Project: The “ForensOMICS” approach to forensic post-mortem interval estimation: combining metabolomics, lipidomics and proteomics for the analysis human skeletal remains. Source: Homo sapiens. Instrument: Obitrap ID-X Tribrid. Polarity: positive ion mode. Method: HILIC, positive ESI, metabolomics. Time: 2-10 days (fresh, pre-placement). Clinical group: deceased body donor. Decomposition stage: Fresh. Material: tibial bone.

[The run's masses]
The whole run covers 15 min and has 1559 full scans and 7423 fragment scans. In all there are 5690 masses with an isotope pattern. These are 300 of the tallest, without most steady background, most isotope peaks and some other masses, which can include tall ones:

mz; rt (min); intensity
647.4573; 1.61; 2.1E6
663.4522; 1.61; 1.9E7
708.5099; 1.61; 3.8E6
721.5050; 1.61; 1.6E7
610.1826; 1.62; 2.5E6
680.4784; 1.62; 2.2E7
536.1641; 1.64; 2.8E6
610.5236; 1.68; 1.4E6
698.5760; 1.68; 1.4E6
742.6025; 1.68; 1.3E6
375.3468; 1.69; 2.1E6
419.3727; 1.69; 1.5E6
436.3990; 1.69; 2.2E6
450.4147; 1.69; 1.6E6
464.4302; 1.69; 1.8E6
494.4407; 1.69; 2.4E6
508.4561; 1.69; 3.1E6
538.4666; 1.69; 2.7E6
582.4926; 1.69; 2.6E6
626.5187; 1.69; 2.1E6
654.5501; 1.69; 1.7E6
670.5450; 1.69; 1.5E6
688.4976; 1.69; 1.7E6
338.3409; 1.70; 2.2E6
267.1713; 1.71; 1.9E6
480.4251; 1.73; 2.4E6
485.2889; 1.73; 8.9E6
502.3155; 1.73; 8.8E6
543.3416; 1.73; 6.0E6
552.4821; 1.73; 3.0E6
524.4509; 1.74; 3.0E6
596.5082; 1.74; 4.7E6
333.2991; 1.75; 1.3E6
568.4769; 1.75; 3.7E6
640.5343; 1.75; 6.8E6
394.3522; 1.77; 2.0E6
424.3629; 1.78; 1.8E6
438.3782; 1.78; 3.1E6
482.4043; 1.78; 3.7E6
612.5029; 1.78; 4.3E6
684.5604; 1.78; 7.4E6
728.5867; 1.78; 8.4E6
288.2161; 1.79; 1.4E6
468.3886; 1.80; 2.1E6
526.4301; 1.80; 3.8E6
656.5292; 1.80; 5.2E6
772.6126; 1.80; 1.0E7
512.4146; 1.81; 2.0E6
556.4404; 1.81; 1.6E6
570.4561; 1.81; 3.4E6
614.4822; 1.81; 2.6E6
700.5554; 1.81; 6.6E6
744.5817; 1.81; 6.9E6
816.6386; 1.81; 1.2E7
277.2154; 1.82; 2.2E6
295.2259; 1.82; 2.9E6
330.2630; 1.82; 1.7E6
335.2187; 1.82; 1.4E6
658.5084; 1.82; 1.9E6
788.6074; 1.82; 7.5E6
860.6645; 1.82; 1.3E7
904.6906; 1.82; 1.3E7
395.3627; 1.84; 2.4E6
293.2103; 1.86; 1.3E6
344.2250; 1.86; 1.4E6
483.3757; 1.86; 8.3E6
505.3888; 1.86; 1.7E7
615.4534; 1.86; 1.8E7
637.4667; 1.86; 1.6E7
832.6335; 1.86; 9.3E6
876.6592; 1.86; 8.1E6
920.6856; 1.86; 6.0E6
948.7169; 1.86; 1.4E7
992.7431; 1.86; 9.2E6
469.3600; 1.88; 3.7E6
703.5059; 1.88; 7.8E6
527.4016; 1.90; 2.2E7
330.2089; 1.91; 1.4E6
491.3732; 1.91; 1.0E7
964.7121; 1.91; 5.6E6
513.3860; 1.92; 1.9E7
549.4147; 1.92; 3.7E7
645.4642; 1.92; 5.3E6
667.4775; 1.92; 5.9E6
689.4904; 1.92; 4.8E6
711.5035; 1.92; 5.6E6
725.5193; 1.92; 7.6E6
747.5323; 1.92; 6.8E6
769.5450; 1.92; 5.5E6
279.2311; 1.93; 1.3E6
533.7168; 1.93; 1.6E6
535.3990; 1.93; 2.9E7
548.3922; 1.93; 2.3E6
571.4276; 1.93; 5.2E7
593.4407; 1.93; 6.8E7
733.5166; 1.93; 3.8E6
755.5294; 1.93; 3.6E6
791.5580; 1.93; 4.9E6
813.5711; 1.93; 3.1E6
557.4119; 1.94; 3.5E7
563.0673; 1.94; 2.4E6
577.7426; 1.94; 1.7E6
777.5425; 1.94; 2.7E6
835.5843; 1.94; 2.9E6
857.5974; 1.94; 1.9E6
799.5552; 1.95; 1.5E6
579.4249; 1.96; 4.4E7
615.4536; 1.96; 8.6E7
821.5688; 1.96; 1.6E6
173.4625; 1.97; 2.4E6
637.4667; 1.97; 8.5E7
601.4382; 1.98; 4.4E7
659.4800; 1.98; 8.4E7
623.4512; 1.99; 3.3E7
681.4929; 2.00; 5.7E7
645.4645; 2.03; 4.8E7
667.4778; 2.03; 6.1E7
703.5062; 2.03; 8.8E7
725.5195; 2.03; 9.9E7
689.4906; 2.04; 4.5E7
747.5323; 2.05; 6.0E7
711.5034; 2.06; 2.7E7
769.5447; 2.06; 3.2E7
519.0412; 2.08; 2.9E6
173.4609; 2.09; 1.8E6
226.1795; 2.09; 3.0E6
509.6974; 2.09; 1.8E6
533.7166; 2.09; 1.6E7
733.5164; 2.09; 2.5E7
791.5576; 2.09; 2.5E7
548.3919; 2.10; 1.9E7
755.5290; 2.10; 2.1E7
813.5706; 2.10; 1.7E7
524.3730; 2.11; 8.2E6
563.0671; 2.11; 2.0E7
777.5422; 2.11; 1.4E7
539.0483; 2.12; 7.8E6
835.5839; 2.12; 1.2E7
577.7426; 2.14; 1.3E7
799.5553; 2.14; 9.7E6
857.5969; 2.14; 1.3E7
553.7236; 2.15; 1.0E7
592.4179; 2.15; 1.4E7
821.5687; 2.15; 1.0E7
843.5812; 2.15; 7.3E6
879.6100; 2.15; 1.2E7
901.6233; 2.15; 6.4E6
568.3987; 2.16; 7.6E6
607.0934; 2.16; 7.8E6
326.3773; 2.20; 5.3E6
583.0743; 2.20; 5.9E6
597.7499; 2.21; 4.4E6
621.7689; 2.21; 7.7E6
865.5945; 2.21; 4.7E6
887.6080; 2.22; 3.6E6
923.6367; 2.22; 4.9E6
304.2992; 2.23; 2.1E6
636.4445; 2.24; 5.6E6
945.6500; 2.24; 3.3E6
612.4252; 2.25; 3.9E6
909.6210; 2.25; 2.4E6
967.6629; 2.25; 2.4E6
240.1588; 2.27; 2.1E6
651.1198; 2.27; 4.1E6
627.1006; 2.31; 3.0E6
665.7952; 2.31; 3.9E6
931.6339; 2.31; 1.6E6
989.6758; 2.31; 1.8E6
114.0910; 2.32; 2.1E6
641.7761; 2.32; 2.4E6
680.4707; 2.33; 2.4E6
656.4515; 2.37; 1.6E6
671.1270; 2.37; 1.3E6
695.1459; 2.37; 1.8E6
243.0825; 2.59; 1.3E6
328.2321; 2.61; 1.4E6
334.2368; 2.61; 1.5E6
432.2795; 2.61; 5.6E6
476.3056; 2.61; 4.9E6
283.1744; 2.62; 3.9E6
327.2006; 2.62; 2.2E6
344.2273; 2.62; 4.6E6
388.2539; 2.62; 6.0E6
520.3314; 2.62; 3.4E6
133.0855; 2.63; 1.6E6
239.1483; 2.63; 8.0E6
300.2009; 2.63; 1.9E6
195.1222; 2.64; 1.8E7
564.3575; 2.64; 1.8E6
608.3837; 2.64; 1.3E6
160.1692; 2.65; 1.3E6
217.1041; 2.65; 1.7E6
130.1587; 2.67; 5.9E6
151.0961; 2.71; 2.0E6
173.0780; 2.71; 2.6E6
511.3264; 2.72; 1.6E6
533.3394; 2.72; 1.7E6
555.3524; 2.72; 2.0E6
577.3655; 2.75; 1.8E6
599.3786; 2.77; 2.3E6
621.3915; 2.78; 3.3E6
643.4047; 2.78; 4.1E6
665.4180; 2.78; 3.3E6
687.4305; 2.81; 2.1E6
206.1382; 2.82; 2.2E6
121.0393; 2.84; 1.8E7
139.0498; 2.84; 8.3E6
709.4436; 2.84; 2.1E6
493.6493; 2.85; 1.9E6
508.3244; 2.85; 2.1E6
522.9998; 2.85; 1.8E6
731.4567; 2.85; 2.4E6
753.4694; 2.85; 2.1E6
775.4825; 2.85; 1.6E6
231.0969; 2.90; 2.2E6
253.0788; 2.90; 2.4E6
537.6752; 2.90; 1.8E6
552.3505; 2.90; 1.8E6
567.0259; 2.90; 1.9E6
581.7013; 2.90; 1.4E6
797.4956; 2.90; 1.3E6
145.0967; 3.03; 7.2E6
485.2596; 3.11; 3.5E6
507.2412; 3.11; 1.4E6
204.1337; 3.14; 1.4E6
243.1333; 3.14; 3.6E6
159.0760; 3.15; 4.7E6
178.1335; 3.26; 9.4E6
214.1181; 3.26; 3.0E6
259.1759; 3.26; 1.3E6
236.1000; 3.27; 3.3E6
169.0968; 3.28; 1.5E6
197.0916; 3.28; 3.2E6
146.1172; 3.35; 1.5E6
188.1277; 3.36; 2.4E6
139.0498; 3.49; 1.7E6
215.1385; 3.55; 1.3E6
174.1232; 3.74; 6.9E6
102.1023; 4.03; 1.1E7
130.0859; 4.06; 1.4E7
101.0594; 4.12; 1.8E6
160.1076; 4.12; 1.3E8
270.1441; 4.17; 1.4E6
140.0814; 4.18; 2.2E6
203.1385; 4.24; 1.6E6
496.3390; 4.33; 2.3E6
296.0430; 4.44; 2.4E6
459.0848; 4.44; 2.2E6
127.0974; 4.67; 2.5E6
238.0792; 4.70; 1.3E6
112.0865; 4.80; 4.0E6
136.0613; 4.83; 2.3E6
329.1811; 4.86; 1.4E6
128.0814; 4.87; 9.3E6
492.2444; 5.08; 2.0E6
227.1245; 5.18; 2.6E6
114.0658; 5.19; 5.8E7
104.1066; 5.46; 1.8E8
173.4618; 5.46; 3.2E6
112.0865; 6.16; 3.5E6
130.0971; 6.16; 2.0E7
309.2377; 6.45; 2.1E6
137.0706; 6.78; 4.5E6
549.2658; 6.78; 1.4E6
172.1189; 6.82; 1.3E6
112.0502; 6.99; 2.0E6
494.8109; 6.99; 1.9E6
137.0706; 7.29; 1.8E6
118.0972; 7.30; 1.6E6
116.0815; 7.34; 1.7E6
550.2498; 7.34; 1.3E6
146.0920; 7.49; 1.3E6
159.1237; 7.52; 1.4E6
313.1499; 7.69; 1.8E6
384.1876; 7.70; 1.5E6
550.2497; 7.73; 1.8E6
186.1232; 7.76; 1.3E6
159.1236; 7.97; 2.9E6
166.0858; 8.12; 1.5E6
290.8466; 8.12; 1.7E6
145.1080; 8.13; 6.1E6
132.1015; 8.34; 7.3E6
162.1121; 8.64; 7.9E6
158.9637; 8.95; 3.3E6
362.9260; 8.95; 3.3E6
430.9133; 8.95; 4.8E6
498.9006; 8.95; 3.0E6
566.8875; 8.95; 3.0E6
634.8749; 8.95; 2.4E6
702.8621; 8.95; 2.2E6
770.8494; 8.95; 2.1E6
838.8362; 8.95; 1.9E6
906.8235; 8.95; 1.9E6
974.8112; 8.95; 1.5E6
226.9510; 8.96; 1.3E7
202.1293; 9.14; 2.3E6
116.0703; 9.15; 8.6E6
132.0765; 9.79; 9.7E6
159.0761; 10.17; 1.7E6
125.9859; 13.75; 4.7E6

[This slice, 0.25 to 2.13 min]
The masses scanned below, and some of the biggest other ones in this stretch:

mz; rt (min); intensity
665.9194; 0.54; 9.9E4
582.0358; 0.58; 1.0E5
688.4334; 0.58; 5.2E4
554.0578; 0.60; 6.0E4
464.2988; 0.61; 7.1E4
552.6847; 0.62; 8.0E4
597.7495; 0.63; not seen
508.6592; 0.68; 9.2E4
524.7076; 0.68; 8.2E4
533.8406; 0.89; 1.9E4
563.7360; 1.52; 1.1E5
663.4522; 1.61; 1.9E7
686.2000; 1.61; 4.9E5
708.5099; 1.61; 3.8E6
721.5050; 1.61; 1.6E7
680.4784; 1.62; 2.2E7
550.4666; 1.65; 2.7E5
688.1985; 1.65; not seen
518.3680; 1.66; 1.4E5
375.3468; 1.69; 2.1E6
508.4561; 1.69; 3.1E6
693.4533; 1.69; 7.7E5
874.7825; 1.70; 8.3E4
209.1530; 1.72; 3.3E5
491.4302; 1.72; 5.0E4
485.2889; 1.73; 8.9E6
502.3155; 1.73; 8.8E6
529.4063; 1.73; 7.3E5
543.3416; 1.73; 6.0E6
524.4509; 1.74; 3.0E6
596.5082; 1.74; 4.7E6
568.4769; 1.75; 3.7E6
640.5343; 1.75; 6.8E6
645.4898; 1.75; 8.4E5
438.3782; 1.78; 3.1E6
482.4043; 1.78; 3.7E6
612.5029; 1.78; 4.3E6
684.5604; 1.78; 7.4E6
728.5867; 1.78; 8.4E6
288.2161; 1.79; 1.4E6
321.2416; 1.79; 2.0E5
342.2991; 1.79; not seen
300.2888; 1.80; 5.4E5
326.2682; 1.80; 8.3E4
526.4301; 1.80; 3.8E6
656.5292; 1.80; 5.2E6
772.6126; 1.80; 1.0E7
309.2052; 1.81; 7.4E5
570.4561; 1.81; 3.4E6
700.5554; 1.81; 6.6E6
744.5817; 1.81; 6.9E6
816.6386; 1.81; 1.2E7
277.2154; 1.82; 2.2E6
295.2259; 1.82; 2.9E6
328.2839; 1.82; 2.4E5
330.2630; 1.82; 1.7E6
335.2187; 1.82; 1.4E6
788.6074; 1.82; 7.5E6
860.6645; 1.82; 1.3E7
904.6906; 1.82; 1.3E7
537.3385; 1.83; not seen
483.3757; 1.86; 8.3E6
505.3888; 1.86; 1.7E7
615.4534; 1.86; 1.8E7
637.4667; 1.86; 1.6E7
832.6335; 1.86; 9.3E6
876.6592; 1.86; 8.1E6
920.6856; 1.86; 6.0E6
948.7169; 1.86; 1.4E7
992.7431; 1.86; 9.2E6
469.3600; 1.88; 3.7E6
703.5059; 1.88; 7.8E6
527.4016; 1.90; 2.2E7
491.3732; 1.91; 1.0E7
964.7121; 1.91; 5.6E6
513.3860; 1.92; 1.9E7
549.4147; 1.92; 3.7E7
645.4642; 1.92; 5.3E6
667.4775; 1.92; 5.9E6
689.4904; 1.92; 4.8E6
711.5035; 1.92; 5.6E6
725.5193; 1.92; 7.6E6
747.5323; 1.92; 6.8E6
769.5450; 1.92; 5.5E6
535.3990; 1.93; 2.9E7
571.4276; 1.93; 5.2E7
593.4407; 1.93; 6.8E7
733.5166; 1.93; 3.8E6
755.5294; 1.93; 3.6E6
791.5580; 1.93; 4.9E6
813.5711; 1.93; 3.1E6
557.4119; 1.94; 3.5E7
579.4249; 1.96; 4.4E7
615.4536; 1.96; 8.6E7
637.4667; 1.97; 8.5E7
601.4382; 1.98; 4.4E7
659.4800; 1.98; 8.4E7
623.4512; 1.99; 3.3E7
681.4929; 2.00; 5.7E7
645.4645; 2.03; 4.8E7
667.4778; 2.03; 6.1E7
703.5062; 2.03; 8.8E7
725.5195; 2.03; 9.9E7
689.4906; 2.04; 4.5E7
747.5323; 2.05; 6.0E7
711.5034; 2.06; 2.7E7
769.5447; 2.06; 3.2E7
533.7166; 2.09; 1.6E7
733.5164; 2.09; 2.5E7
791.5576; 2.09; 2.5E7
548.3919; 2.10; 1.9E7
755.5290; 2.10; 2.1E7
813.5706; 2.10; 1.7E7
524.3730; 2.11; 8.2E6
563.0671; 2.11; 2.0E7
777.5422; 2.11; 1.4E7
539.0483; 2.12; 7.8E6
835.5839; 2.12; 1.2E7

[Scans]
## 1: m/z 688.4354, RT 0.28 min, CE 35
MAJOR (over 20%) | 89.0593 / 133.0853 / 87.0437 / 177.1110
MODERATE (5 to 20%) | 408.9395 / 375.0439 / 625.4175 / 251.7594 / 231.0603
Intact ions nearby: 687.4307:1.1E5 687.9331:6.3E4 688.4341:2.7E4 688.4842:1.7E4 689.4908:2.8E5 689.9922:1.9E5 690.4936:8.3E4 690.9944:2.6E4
No formula scored well. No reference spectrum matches. The spectrum may be mixed.

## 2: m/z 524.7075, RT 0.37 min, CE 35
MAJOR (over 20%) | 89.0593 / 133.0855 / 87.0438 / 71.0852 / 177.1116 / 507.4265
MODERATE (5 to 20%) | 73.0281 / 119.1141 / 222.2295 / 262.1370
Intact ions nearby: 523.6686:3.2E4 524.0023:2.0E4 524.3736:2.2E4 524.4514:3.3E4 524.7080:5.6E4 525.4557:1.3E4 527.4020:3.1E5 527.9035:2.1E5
No formula scored well. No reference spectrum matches.

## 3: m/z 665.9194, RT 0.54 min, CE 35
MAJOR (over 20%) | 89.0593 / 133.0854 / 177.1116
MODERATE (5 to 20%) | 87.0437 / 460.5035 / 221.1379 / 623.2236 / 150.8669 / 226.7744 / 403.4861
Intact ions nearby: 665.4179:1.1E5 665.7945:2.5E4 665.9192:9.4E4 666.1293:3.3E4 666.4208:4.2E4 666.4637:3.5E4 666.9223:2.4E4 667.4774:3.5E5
No formula scored well. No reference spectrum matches. The spectrum may be mixed.

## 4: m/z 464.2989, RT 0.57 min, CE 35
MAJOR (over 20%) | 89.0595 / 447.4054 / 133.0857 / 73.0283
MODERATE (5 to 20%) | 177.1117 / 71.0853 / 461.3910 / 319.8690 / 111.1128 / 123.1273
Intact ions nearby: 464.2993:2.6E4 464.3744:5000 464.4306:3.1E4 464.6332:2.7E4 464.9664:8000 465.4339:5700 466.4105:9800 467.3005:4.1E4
Ion formula probably C26H42NO6+. This scan alone may not settle the call. Estimated probability 0.86. The spectrum may be mixed.
Peak assignments:
73.0283 C3H5O2+
71.0853 C5H11+

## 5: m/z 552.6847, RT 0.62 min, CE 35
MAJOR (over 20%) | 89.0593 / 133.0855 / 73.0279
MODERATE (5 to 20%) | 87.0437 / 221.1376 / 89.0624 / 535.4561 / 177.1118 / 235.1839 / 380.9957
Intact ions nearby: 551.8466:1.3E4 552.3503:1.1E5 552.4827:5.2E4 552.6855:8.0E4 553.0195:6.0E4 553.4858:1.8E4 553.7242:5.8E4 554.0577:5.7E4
No formula scored well. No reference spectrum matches. The spectrum may be mixed.

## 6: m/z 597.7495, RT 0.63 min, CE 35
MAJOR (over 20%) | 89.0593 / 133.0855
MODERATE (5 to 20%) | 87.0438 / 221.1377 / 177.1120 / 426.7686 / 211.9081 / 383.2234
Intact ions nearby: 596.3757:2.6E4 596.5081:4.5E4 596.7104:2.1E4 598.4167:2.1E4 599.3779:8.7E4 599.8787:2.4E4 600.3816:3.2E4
No formula scored well. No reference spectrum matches.

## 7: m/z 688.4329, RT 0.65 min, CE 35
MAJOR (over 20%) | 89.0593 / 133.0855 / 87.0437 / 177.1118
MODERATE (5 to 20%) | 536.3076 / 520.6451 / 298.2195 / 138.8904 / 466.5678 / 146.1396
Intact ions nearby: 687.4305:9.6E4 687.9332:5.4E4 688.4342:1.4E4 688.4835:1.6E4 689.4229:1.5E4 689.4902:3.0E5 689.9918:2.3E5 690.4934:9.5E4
No formula scored well. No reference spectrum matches. The spectrum may be mixed.

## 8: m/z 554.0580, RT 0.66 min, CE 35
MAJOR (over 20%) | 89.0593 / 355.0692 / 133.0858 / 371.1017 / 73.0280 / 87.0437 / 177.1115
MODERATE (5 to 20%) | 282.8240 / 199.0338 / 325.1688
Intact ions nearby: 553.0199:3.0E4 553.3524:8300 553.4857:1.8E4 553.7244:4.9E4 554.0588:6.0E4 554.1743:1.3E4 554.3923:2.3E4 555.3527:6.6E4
No formula scored well. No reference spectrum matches. The spectrum may be mixed.

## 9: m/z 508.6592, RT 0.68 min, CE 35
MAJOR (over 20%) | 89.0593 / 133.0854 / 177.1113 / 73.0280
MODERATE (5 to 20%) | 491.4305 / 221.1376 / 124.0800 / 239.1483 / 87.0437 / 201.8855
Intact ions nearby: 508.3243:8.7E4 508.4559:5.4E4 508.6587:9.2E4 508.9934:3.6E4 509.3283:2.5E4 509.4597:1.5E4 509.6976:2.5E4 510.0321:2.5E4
No formula scored well. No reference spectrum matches. The spectrum may be mixed.

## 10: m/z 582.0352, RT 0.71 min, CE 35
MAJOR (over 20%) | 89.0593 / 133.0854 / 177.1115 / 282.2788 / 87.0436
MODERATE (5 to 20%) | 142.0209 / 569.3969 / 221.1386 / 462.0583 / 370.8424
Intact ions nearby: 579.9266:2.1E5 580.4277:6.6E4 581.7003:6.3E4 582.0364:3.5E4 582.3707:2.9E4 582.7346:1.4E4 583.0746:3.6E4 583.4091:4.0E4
No formula scored well. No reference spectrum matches. The spectrum may be mixed.

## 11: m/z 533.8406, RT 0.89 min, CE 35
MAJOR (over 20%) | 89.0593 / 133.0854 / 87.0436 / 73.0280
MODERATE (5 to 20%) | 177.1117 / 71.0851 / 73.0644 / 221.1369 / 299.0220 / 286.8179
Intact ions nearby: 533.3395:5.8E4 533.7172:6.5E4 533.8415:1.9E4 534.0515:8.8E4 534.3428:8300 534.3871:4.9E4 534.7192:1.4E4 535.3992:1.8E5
No formula scored well. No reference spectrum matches. The spectrum may be mixed.

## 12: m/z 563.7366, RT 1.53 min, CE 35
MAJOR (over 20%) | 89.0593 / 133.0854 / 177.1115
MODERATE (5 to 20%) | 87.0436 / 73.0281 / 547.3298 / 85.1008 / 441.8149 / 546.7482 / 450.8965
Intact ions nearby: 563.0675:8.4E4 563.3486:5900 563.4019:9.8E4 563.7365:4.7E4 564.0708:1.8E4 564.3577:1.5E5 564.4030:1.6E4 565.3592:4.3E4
No formula scored well. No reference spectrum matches. The spectrum may be mixed.

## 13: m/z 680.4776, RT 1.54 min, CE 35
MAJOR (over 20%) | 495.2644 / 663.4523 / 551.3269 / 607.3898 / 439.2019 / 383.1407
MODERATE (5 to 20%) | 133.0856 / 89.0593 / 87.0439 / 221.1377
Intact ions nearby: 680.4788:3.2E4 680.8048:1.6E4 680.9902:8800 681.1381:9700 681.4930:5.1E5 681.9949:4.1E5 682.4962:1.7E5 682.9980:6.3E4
[M+NH4]+ of C42H63O4P; best candidate, uncertain: Tris(2,4-di-tert-butylphenyl)phosphate, CC(C)(C)c1ccc(OP(=O)(Oc2ccc(C(C)(C)C)cc2C(C)(C)C)Oc2ccc(C(C)(C)C)cc2C(C)(C)C)c(C(C)(C)C)c1. Estimated probability 0.67. Class: Organic phosphoric acids and derivatives.
Candidates for C42H63O4P [M+NH4]+, with the chance of each:
Tris(2,4-di-tert-butylphenyl)phosphate, CC(C)(C)c1ccc(OP(=O)(Oc2ccc(C(C)(C)C)cc2C(C)(C)C)Oc2ccc(C(C)(C)C)cc2C(C)(C)C)c(C(C)(C)C)c1 (0.67)
tris(3,5-ditert-butylphenyl) phosphate, CC(C)(C)c1cc(OP(=O)(Oc2cc(C(C)(C)C)cc(C(C)(C)C)c2)Oc2cc(C(C)(C)C)cc(C(C)(C)C)c2)cc(C(C)(C)C)c1 (0.04)
not listed (0.29)
Peak assignments:
663.4523 C42H64O4P+ (NH3 lost)
607.3898 C38H56O4P+ (C4H11N lost)
551.3269 C34H48O4P+
495.2644 C30H40O4P+
439.2019 C26H32O4P+

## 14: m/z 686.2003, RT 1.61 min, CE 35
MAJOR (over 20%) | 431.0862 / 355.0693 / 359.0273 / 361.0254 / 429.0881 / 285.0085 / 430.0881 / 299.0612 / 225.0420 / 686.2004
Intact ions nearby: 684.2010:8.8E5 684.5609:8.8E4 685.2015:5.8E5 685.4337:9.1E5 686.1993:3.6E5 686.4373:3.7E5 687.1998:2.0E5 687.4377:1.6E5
Reads as siloxane background ion. Estimated probability 0.95. The spectrum may be mixed.

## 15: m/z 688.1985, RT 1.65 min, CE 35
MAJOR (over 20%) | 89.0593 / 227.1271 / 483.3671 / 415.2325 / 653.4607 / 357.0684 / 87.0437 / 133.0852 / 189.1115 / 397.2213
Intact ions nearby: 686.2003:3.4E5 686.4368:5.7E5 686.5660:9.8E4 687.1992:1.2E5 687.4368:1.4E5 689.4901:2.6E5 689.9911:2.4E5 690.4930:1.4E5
No formula scored well. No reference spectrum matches.

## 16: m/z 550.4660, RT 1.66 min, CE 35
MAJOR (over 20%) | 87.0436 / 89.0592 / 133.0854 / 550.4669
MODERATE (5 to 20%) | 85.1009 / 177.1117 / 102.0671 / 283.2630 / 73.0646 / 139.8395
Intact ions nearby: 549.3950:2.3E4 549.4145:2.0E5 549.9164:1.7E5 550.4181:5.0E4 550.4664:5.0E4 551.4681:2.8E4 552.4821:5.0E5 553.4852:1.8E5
Candidate ion formulas, none certain: C30H64NO7+ 0.89. The first would be C30H60O7 as [M+NH4]+. If C30H64NO7+: assigned ions: 87.0436 C4H7O2+, 85.1009 C6H13+, 73.0646 C4H9O+. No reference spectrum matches. The spectrum may be mixed.

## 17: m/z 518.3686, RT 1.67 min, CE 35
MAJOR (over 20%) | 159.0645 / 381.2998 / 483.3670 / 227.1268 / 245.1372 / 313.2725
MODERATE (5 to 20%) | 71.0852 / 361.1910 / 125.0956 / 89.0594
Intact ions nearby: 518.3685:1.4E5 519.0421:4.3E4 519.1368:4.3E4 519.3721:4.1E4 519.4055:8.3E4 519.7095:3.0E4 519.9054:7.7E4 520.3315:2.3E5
Ion formula C27H52NO8+; adduct and structure open. Estimated probability 0.99.
Peak assignments:
381.2998 C26H39NO+•
313.2725 C19H37O3+
245.1372 C12H21O5+
227.1268 C12H19O4+
159.0645 C7H11O4+
125.0956 C8H13O+
71.0852 C5H11+

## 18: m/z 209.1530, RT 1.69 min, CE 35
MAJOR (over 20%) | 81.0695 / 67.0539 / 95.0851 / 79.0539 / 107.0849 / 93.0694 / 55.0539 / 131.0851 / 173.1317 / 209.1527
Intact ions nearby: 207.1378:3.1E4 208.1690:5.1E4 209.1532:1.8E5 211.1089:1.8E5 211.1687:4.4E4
Ion formula C13H21O2+; adduct and structure open. Estimated probability 1.00.
Peak assignments:
209.1527 C13H21O2+ precursor
173.1317 C13H17+ (2 H2O lost)
131.0851 C10H11+
107.0849 C8H11+
95.0851 C7H11+
93.0694 C7H9+
81.0695 C6H9+
79.0539 C6H7+
67.0539 C5H7+
55.0539 C4H7+

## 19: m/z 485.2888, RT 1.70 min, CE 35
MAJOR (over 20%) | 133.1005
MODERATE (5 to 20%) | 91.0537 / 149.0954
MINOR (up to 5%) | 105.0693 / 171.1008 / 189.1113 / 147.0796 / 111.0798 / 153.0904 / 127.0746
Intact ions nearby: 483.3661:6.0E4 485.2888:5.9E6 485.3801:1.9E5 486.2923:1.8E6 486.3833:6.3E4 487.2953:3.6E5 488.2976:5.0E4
[M+H]+ of C29H40O6; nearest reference CCCc1ccc(C2OC(C(O)CO)C3OC(c4ccc(CCC)cc4)OC(CCC)C3O2)cc1, or a close isomer. (Benzenoids / Benzene and substituted derivatives).
Peak assignments:
153.0904 C9H13O2+
149.0954 C10H13O+
147.0796 C10H11O+
133.1005 C10H13+
111.0798 C7H11O+
105.0693 C8H9+
91.0537 C7H7+

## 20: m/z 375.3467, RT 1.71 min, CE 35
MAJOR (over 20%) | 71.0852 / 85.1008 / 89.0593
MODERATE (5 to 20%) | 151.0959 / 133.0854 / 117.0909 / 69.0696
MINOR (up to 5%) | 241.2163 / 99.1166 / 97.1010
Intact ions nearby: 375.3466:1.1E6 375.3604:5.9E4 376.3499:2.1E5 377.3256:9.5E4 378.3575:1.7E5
Candidate ion formulas, none certain: C22H47O4+ 0.79. The first would be C22H46O4 as [M+H]+. If C22H47O4+: fragment formulas: 151.0959 C6H15O4+, 117.0909 C6H13O2+, 99.1166 C7H15+, 97.1010 C7H13+, 85.1008 C6H13+, 71.0852 C5H11+, 69.0696 C5H9+. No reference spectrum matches.

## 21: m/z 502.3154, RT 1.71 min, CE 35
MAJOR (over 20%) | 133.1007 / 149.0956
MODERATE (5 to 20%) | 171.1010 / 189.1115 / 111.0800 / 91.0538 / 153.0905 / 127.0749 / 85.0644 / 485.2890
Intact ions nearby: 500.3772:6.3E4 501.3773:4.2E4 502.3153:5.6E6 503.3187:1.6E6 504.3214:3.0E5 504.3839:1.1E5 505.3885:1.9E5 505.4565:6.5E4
Elutes with scan 19, and together they fit one molecule, C29H40O6, as [M+H]+ there and [M+NH4]+ here. [M+NH4]+ of C29H40O6; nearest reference CCCc1ccc(C2OC(C(O)CO)C3OC(c4ccc(CCC)cc4)OC(CCC)C3O2)cc1, or a close isomer. (Benzenoids / Benzene and substituted derivatives).
Peak assignments:
485.2890 C29H41O6+ (NH3 lost)
189.1115 C9H17O4+
171.1010 C9H15O3+
153.0905 C9H13O2+
149.0956 C10H13O+
133.1007 C10H13+
91.0538 C7H7+
85.0644 C5H9O+

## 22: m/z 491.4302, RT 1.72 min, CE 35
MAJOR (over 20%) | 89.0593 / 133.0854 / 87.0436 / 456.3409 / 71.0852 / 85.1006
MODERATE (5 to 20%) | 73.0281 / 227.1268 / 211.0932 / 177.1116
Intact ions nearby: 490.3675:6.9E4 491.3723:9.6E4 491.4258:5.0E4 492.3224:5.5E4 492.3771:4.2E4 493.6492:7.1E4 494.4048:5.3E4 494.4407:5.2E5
Candidate ion formulas, none certain: C28H59O6+ 0.16. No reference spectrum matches. The spectrum may be mixed.

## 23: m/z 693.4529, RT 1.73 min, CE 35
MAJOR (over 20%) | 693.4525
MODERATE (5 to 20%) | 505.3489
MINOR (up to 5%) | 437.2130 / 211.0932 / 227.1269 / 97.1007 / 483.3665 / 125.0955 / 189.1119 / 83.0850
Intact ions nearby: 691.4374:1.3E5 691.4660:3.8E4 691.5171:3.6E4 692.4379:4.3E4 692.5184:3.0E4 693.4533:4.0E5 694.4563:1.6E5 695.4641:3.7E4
Ion formula probably C37H66NaO10+.
Peak assignments:
693.4525 C37H66NaO10+ precursor
483.3665 C28H51O6+
437.2130 C21H34NaO8+
227.1269 C12H19O4+
211.0932 C9H16NaO4+
189.1119 C9H17O4+
125.0955 C8H13O+
97.1007 C7H13+
83.0850 C6H11+

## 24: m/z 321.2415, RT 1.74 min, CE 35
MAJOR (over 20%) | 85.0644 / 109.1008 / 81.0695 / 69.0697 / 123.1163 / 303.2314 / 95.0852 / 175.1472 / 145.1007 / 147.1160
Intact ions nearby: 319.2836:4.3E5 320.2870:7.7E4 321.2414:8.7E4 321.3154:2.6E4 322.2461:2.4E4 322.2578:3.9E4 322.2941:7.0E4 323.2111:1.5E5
Ion formula C20H33O3+; adduct and structure open. Estimated probability 0.99.
Peak assignments:
303.2314 C20H31O2+ (H2O lost)
175.1472 C13H19+
147.1160 C11H15+
145.1007 C11H13+
123.1163 C9H15+
109.1008 C8H13+
95.0852 C7H11+
85.0644 C5H9O+
81.0695 C6H9+
69.0697 C5H9+

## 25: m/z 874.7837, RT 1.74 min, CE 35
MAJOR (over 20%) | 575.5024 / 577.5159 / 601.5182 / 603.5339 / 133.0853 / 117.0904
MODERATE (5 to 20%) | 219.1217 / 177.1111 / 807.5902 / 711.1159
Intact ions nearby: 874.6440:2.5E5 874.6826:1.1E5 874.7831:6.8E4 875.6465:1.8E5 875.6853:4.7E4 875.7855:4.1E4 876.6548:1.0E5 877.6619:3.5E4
Ion formula probably C55H104NO6+. The spectrum may be mixed.
Peak assignments:
603.5339 C39H71O4+
601.5182 C39H69O4+
577.5159 C37H69O4+
575.5024 C37H67O4+
219.1217 C10H19O5+
117.0904 C6H13O2+

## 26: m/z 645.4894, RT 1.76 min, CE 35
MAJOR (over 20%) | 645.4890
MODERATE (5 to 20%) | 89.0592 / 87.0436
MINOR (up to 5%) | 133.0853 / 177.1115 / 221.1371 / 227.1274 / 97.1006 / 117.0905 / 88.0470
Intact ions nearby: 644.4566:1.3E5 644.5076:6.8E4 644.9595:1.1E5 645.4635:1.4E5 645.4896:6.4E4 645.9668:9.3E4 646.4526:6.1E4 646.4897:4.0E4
[M+Na]+ of C34H70O9; a weak lead is CCCCCCCCCCCCCCCCCCOCCOCCOCCOCCOCCOCCOCCOCCO or something close to it. Estimated probability 0.57. Class: Organooxygen compounds. This ion alone may not settle the call. The spectrum may be mixed.
Peak assignments:
645.4890 C34H70NaO9+ precursor
227.1274 C12H19O4+
117.0905 C6H13O2+
97.1006 C7H13+
87.0436 C4H7O2+

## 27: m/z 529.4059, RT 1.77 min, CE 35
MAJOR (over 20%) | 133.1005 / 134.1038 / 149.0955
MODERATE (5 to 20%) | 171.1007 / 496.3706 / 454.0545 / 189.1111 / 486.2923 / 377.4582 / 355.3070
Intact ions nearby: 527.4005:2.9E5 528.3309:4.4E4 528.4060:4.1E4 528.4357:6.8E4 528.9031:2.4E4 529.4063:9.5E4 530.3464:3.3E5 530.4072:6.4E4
No formula scored well. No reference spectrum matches.

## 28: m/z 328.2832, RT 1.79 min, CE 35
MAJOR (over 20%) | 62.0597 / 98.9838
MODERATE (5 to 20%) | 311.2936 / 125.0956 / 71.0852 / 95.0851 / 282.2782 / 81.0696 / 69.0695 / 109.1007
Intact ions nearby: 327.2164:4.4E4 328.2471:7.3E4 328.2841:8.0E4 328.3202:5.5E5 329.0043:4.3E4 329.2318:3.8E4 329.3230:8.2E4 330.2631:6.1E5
Ion C19H38NO3+, likely [M+H]+ of C19H37NO3; structure open. Estimated probability 0.96. Class: Organonitrogen compounds.
Peak assignments:
282.2782 C18H36NO+ (CH2O2 lost)
125.0956 C8H13O+
109.1007 C8H13+
95.0851 C7H11+
81.0696 C6H9+
71.0852 C5H11+
69.0695 C5H9+
62.0597 C2H8NO+

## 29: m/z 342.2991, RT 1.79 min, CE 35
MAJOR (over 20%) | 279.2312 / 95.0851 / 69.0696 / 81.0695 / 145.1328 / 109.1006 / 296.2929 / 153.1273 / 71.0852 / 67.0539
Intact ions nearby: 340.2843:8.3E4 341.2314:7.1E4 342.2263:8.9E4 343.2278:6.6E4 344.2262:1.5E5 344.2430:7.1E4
Ion C20H40NO3+, likely [M+H]+ of C20H39NO3; structure open. Estimated probability 0.70.
Candidates for C20H39NO3 [M+H]+, with the chance of each:
N-octadecanoyl-glycine, CCCCCCCCCCCCCCCCCC(=O)NCC(=O)O (0.05)
Ala-C17:0, CCCCCCCCCCCCCCCCC(=O)NC(C)C(=O)O (in silico) (0.04)
not listed (0.91)
Peak assignments:
296.2929 C19H38NO+ (CH2O2 lost)
279.2312 C18H31O2+
153.1273 C10H17O+
109.1006 C8H13+
95.0851 C7H11+
81.0695 C6H9+
71.0852 C5H11+
69.0696 C5H9+
67.0539 C5H7+

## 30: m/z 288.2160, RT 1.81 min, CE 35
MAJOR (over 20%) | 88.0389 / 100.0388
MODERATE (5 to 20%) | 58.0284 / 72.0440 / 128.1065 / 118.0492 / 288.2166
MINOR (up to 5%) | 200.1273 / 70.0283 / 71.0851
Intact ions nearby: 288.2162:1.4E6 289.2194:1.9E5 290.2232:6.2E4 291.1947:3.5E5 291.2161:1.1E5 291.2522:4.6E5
Ion formula C15H30NO4+; adduct and structure open. Estimated probability 0.99.
Peak assignments:
288.2166 C15H30NO4+ precursor
200.1273 C10H18NO3+ (C5H12O lost)
128.1065 C7H14NO+
118.0492 C4H8NO3+
100.0388 C4H6NO2+
88.0389 C3H6NO2+
72.0440 C3H6NO+
70.0283 C3H4NO+
58.0284 C2H4NO+

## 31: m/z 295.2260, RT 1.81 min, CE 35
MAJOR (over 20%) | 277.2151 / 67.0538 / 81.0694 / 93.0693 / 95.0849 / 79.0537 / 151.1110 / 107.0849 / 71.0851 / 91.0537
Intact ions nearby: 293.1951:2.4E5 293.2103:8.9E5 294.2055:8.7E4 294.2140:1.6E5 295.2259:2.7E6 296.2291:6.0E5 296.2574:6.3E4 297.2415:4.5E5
Ion formula C18H31O3+; adduct and structure open. Estimated probability 1.00. Class: Fatty Acyls.
Peak assignments:
277.2151 C18H29O2+ (H2O lost)
151.1110 C10H15O+
107.0849 C8H11+
95.0849 C7H11+
93.0693 C7H9+
91.0537 C7H7+
81.0694 C6H9+
79.0537 C6H7+
71.0851 C5H11+
67.0538 C5H7+

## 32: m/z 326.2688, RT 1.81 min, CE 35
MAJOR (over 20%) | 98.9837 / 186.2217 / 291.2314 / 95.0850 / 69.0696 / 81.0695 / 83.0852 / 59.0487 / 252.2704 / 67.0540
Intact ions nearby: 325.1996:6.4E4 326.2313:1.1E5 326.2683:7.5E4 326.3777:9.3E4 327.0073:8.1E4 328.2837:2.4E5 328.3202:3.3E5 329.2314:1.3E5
Ion formula C19H36NO3+; adduct and structure open. This scan alone may not settle the call. Estimated probability 0.97. The spectrum may be mixed.
Peak assignments:
291.2314 C19H31O2+ (H2O + NH3 lost)
186.2217 C12H28N+
95.0850 C7H11+
83.0852 C6H11+
81.0695 C6H9+
69.0696 C5H9+
67.0540 C5H7+
59.0487 C3H7O+

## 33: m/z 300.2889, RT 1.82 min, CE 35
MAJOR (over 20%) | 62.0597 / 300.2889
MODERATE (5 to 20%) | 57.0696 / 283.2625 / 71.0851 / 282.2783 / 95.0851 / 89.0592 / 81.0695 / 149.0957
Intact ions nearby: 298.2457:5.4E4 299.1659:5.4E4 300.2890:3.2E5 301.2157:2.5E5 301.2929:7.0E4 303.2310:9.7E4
Level 2: Palmitoylethanolamide | C18H37NO2 | [M+H]+ | CCCCCCCCCCCCCCCC(=O)NCCO Branching and double-bond position are not determined by this spectrum. Belongs to Carboximidic acids and derivatives.
Peak assignments:
300.2889 C18H38NO2+ precursor
283.2625 C18H35O2+ (NH3 lost)
282.2783 C18H36NO+ (H2O lost)
95.0851 C7H11+
81.0695 C6H9+
71.0851 C5H11+
62.0597 C2H8NO+
57.0696 C4H9+

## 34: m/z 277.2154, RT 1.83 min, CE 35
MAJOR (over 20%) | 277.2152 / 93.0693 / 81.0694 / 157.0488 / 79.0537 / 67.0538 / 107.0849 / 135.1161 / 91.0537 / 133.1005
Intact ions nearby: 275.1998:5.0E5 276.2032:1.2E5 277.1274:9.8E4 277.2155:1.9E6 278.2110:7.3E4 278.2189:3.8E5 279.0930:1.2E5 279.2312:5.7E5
Comes out with scan 31, which has this ion among its fragments, so it may be a piece broken off in the ion source. Without that clue: Ion formula C18H29O2+; adduct and structure open. Estimated probability 1.00.
Peak assignments:
277.2152 C18H29O2+ precursor
135.1161 C10H15+
133.1005 C10H13+
107.0849 C8H11+
93.0693 C7H9+
91.0537 C7H7+
81.0694 C6H9+
79.0537 C6H7+
67.0538 C5H7+

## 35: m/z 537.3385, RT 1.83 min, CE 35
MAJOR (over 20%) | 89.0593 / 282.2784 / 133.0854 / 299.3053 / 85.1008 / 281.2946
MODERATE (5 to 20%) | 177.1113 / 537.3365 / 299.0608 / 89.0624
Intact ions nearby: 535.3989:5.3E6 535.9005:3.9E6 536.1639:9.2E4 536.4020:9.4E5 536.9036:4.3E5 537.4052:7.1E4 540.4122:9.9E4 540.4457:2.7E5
No formula scored well. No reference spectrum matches.

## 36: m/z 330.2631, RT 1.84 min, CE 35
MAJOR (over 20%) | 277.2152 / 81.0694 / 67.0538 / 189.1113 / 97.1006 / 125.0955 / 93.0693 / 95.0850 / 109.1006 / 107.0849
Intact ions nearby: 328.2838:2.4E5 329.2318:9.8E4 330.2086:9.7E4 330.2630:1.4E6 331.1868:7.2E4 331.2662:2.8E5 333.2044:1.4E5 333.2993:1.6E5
Ion formula C18H36NO4+; adduct and structure open. Estimated probability 1.00.
Peak assignments:
277.2152 C18H29O2+ (2 H2O + NH3 lost)
189.1113 C9H17O4+
125.0955 C8H13O+
109.1006 C8H13+
107.0849 C8H11+
97.1006 C7H13+
95.0850 C7H11+
93.0693 C7H9+
81.0694 C6H9+
67.0538 C5H7+

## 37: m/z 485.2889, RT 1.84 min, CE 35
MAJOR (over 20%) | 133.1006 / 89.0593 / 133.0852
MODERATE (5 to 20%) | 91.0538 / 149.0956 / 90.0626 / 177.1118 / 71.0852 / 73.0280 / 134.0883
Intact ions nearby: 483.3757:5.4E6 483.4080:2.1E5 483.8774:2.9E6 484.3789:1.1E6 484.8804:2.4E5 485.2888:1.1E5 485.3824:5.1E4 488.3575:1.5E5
[M+H]+ of C29H40O6; best candidate, uncertain: CCCc1ccc(C2OC(C(O)CO)C3OC(c4ccc(CCC)cc4)OC(CCC)C3O2)cc1. Estimated probability 0.65. Class: Benzene and substituted derivatives. The spectrum may be mixed.
Candidates for C29H40O6 [M+H]+, with the chance of each:
CCCc1ccc(C2OC(C(O)CO)C3OC(c4ccc(CCC)cc4)OC(CCC)C3O2)cc1 (0.65)
not listed (0.35)
Peak assignments:
149.0956 C10H13O+
133.1006 C10H13+
91.0538 C7H7+
73.0280 C3H5O2+
71.0852 C5H11+

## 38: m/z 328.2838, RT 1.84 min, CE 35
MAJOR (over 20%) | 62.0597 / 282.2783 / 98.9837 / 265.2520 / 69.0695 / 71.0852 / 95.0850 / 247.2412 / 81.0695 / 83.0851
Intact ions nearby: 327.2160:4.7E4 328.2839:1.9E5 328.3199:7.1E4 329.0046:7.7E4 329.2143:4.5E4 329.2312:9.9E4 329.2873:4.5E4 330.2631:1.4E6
Ion C19H38NO3+, likely [M+H]+ of C19H37NO3; structure open. Estimated probability 0.77.
Peak assignments:
282.2783 C18H36NO+ (CH2O2 lost)
265.2520 C18H33O+ (CH5NO2 lost)
247.2412 C18H31+
95.0850 C7H11+
83.0851 C6H11+
81.0695 C6H9+
71.0852 C5H11+
69.0695 C5H9+
62.0597 C2H8NO+

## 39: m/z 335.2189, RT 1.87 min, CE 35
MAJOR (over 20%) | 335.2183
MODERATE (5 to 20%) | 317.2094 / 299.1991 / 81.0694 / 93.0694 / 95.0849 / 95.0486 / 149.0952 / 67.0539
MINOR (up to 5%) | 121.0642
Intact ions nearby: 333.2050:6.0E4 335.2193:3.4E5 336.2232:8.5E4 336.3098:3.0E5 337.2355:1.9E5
Elutes with scan 36, and together they fit one molecule, C18H32O4, as [M+NH4]+ there and [M+Na]+ here. So this ion is probably C18H32NaO4+.
Peak assignments:
335.2183 C18H32NaO4+ precursor
149.0952 C10H13O+
121.0642 C8H9O+
95.0849 C7H11+
95.0486 C6H7O+
93.0694 C7H9+
81.0694 C6H9+
67.0539 C5H7+

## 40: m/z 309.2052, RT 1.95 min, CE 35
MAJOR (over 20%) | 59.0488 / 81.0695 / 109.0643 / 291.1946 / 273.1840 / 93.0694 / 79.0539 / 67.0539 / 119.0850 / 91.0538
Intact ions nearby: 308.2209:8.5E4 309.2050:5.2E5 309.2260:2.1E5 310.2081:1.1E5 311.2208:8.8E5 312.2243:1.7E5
Ion formula C18H29O4+; adduct and structure open. Estimated probability 1.00.
Peak assignments:
291.1946 C18H27O3+ (H2O lost)
273.1840 C18H25O2+ (2 H2O lost)
119.0850 C9H11+
109.0643 C7H9O+
93.0694 C7H9+
91.0538 C7H7+
81.0695 C6H9+
79.0539 C6H7+
67.0539 C5H7+
59.0488 C3H7O+

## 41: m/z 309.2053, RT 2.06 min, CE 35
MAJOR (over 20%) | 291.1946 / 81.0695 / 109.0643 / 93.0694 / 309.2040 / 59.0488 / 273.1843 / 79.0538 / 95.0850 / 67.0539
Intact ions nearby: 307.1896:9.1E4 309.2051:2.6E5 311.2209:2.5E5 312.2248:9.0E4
Ion formula C18H29O4+; adduct and structure open. Estimated probability 1.00.
Peak assignments:
309.2040 C18H29O4+ precursor
291.1946 C18H27O3+ (H2O lost)
273.1843 C18H25O2+ (2 H2O lost)
109.0643 C7H9O+
95.0850 C7H11+
93.0694 C7H9+
81.0695 C6H9+
79.0538 C6H7+
67.0539 C5H7+
59.0488 C3H7O+

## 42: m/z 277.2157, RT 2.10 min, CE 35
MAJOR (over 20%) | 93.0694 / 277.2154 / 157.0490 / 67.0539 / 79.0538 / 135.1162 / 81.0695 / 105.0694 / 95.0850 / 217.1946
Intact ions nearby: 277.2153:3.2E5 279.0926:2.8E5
This mass peaks at the same time as that of scan 31, which has this ion among its fragments, so it may be a piece broken off in the ion source. Going by this scan only: Ion formula C18H29O2+; adduct and structure open. Estimated probability 1.00.
Peak assignments:
277.2154 C18H29O2+ precursor
217.1946 C16H25+ (C2H4O2 lost)
135.1162 C10H15+
105.0694 C8H9+
95.0850 C7H11+
93.0694 C7H9+
81.0695 C6H9+
79.0538 C6H7+
67.0539 C5H7+

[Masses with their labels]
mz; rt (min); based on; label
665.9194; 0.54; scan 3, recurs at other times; unknown (perhaps background, or a peak's tail)
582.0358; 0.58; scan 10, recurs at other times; unknown (perhaps background, or a peak's tail)
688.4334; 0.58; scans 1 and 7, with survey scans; probably an isotope peak of 687.9324
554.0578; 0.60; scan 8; unknown
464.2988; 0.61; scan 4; tentatively C26H42NO6+ (the spectrum may be mixed)
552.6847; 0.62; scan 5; unknown
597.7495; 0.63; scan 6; unknown
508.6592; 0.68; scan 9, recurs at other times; unknown (perhaps background, or a peak's tail)
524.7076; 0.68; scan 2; unknown
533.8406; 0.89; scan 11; unknown
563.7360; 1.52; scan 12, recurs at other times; unknown (perhaps background, or a peak's tail)
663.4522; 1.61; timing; probably [M+H]+ of the molecule that gives 680.4784 (tentatively Tris(2,4-di-tert-butylphenyl)phosphate), usually a lab contaminant
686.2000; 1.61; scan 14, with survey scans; probably an isotope peak of 684.2010
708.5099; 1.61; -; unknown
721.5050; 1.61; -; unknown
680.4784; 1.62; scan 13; tentatively Tris(2,4-di-tert-butylphenyl)phosphate, C42H63O4P [M+NH4]+, usually a lab contaminant
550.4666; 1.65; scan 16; unknown
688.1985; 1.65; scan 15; unknown
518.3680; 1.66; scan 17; C27H52NO8+
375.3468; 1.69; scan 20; unknown
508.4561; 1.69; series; likely an ethoxylated polymer, one of a series 44.026 Da apart in neutral mass
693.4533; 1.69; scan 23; tentatively C37H66NaO10+
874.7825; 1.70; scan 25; tentatively C55H104NO6+ (the spectrum may be mixed)
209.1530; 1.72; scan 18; C13H21O2+
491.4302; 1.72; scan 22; unknown
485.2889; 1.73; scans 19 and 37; tentatively CCCc1ccc(C2OC(C(O)CO)C3OC(c4ccc(CCC)cc4)OC(CCC)C3O2)cc1 or an isomer, C29H40O6 [M+H]+
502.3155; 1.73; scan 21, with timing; probably [M+NH4]+ of the molecule that gives 485.2889 (C29H40O6)
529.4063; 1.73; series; likely an ethoxylated polymer, one of a series 44.026 Da apart in neutral mass
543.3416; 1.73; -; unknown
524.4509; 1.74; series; likely an ethoxylated polymer, one of a series 44.026 Da apart in neutral mass
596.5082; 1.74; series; likely an ethoxylated polymer, one of a series 44.026 Da apart in neutral mass
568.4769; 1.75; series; likely an ethoxylated polymer, one of a series 44.026 Da apart in neutral mass
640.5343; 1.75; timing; probably [M+NH4]+ of the molecule that gives 645.4898 (tentatively CCCCCCCCCCCCCCCCCCOCCOCCOCCOCCOCCOCCOCCOCCO or an isomer), usually a lab contaminant
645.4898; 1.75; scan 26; tentatively CCCCCCCCCCCCCCCCCCOCCOCCOCCOCCOCCOCCOCCOCCO or an isomer, C34H70O9 [M+Na]+ (the spectrum may be mixed), usually a lab contaminant
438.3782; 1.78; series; likely an ethoxylated polymer, one of a series 44.026 Da apart in neutral mass
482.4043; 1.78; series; likely an ethoxylated polymer, one of a series 44.026 Da apart in neutral mass
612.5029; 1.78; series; likely an ethoxylated polymer, one of a series 44.026 Da apart in neutral mass
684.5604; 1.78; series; likely an ethoxylated polymer, one of a series 44.026 Da apart in neutral mass
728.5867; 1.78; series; likely an ethoxylated polymer, one of a series 44.026 Da apart in neutral mass
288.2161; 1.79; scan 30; C15H30NO4+
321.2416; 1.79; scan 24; C20H33O3+
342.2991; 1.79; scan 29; probably C20H39NO3 [M+H]+ (not in the survey scan, so doubtful)
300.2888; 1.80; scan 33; putatively Palmitoylethanolamide or an isomer, C18H37NO2 [M+H]+
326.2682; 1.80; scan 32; probably C19H36NO3+ (the spectrum may be mixed)
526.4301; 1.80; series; likely an ethoxylated polymer, one of a series 44.026 Da apart in neutral mass
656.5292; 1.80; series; likely an ethoxylated polymer, one of a series 44.026 Da apart in neutral mass
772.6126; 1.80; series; likely an ethoxylated polymer, one of a series 44.026 Da apart in neutral mass
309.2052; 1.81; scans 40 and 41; C18H29O4+
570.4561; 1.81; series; likely an ethoxylated polymer, one of a series 44.026 Da apart in neutral mass
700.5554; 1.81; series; likely an ethoxylated polymer, one of a series 44.026 Da apart in neutral mass
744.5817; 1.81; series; likely an ethoxylated polymer, one of a series 44.026 Da apart in neutral mass
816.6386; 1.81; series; likely an ethoxylated polymer, one of a series 44.026 Da apart in neutral mass
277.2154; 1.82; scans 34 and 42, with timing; C18H29O2+, probably an in-source fragment of the molecule that gives 295.2259 (C18H31O3+)
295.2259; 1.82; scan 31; C18H31O3+
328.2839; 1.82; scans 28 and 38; probably C19H37NO3 [M+H]+
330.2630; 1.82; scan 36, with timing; probably [M+NH4]+ of the molecule that gives 335.2187 (C18H32O4)
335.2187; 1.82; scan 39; probably C18H32O4 [M+Na]+
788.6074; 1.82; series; likely an ethoxylated polymer, one of a series 44.026 Da apart in neutral mass
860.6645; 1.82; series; likely an ethoxylated polymer, one of a series 44.026 Da apart in neutral mass
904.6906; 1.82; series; likely an ethoxylated polymer, one of a series 44.026 Da apart in neutral mass
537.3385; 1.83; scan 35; unknown
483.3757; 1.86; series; likely an ethoxylated polymer, one of a series 44.026 Da apart in neutral mass
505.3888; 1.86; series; likely an ethoxylated polymer, one of a series 44.026 Da apart in neutral mass
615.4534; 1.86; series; likely an ethoxylated polymer, one of a series 44.026 Da apart in neutral mass
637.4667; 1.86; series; likely an ethoxylated polymer, one of a series 44.026 Da apart in neutral mass
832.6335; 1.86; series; likely an ethoxylated polymer, one of a series 44.026 Da apart in neutral mass
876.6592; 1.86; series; likely an ethoxylated polymer, one of a series 44.026 Da apart in neutral mass
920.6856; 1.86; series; likely an ethoxylated polymer, one of a series 44.026 Da apart in neutral mass
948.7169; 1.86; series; likely an ethoxylated polymer, one of a series 44.026 Da apart in neutral mass
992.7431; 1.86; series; likely an ethoxylated polymer, one of a series 44.026 Da apart in neutral mass
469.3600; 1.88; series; likely an ethoxylated polymer, one of a series 44.026 Da apart in neutral mass
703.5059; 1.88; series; likely an ethoxylated polymer, one of a series 44.026 Da apart in neutral mass
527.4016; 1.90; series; likely an ethoxylated polymer, one of a series 44.026 Da apart in neutral mass
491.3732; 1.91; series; likely an ethoxylated polymer, one of a series 44.026 Da apart in neutral mass
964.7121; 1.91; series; likely an ethoxylated polymer, one of a series 44.026 Da apart in neutral mass
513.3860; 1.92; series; likely an ethoxylated polymer, one of a series 44.026 Da apart in neutral mass
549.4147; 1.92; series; likely an ethoxylated polymer, one of a series 44.026 Da apart in neutral mass
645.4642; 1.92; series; likely an ethoxylated polymer, one of a series 44.026 Da apart in neutral mass
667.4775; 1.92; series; likely an ethoxylated polymer, one of a series 44.026 Da apart in neutral mass
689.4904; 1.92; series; likely an ethoxylated polymer, one of a series 44.026 Da apart in neutral mass
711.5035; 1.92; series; likely an ethoxylated polymer, one of a series 44.026 Da apart in neutral mass
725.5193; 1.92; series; likely an ethoxylated polymer, one of a series 44.026 Da apart in neutral mass
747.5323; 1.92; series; likely an ethoxylated polymer, one of a series 44.026 Da apart in neutral mass
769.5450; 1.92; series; likely an ethoxylated polymer, one of a series 44.026 Da apart in neutral mass
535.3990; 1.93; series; likely an ethoxylated polymer, one of a series 44.026 Da apart in neutral mass
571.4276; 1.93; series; likely an ethoxylated polymer, one of a series 44.026 Da apart in neutral mass
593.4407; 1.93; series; likely an ethoxylated polymer, one of a series 44.026 Da apart in neutral mass
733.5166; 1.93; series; likely an ethoxylated polymer, one of a series 44.026 Da apart in neutral mass
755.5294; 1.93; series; likely an ethoxylated polymer, one of a series 44.026 Da apart in neutral mass
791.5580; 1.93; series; likely an ethoxylated polymer, one of a series 44.026 Da apart in neutral mass
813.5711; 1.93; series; likely an ethoxylated polymer, one of a series 44.026 Da apart in neutral mass
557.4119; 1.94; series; likely an ethoxylated polymer, one of a series 44.026 Da apart in neutral mass
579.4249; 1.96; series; likely an ethoxylated polymer, one of a series 44.026 Da apart in neutral mass
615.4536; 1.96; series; likely an ethoxylated polymer, one of a series 44.026 Da apart in neutral mass
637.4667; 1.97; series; likely an ethoxylated polymer, one of a series 44.026 Da apart in neutral mass
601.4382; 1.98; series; likely an ethoxylated polymer, one of a series 44.026 Da apart in neutral mass
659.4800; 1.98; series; likely an ethoxylated polymer, one of a series 44.026 Da apart in neutral mass
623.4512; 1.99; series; likely an ethoxylated polymer, one of a series 44.026 Da apart in neutral mass
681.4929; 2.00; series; likely an ethoxylated polymer, one of a series 44.026 Da apart in neutral mass
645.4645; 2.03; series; likely an ethoxylated polymer, one of a series 44.026 Da apart in neutral mass
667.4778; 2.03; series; likely an ethoxylated polymer, one of a series 44.026 Da apart in neutral mass
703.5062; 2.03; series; likely an ethoxylated polymer, one of a series 44.026 Da apart in neutral mass
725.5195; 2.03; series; likely an ethoxylated polymer, one of a series 44.026 Da apart in neutral mass
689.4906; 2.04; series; likely an ethoxylated polymer, one of a series 44.026 Da apart in neutral mass
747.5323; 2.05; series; likely an ethoxylated polymer, one of a series 44.026 Da apart in neutral mass
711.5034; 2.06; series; likely an ethoxylated polymer, one of a series 44.026 Da apart in neutral mass
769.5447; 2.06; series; likely an ethoxylated polymer, one of a series 44.026 Da apart in neutral mass
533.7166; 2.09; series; likely an ethoxylated polymer, one of a series 44.026 Da apart in neutral mass
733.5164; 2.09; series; likely an ethoxylated polymer, one of a series 44.026 Da apart in neutral mass
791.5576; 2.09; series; likely an ethoxylated polymer, one of a series 44.026 Da apart in neutral mass
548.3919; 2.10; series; likely an ethoxylated polymer, one of a series 44.026 Da apart in neutral mass
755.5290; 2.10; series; likely an ethoxylated polymer, one of a series 44.026 Da apart in neutral mass
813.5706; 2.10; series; likely an ethoxylated polymer, one of a series 44.026 Da apart in neutral mass
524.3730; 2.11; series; likely an ethoxylated polymer, one of a series 44.026 Da apart in neutral mass
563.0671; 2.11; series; likely an ethoxylated polymer, one of a series 44.026 Da apart in neutral mass
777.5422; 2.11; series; likely an ethoxylated polymer, one of a series 44.026 Da apart in neutral mass
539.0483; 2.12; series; likely an ethoxylated polymer, one of a series 44.026 Da apart in neutral mass
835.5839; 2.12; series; likely an ethoxylated polymer, one of a series 44.026 Da apart in neutral mass

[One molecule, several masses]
- At 1.62 min, 2 masses probably come from one molecule, tentatively Tris(2,4-di-tert-butylphenyl)phosphate (C42H63O4P), usually a lab contaminant: 680.4784 [M+NH4]+ and 663.4522 [M+H]+.
- At 1.73 min, 2 masses probably come from one molecule, tentatively CCCc1ccc(C2OC(C(O)CO)C3OC(c4ccc(CCC)cc4)OC(CCC)C3O2)cc1 or an isomer (C29H40O6): 485.2889 [M+H]+ and 502.3155 [M+NH4]+.
- At 1.75 min, 2 masses probably come from one molecule, tentatively CCCCCCCCCCCCCCCCCCOCCOCCOCCOCCOCCOCCOCCOCCO or an isomer (C34H70O9), usually a lab contaminant: 645.4898 [M+Na]+ and 640.5343 [M+NH4]+.
- At 1.82 min, 2 masses probably come from one molecule, C18H32O4: 335.2187 [M+Na]+ and 330.2630 [M+NH4]+.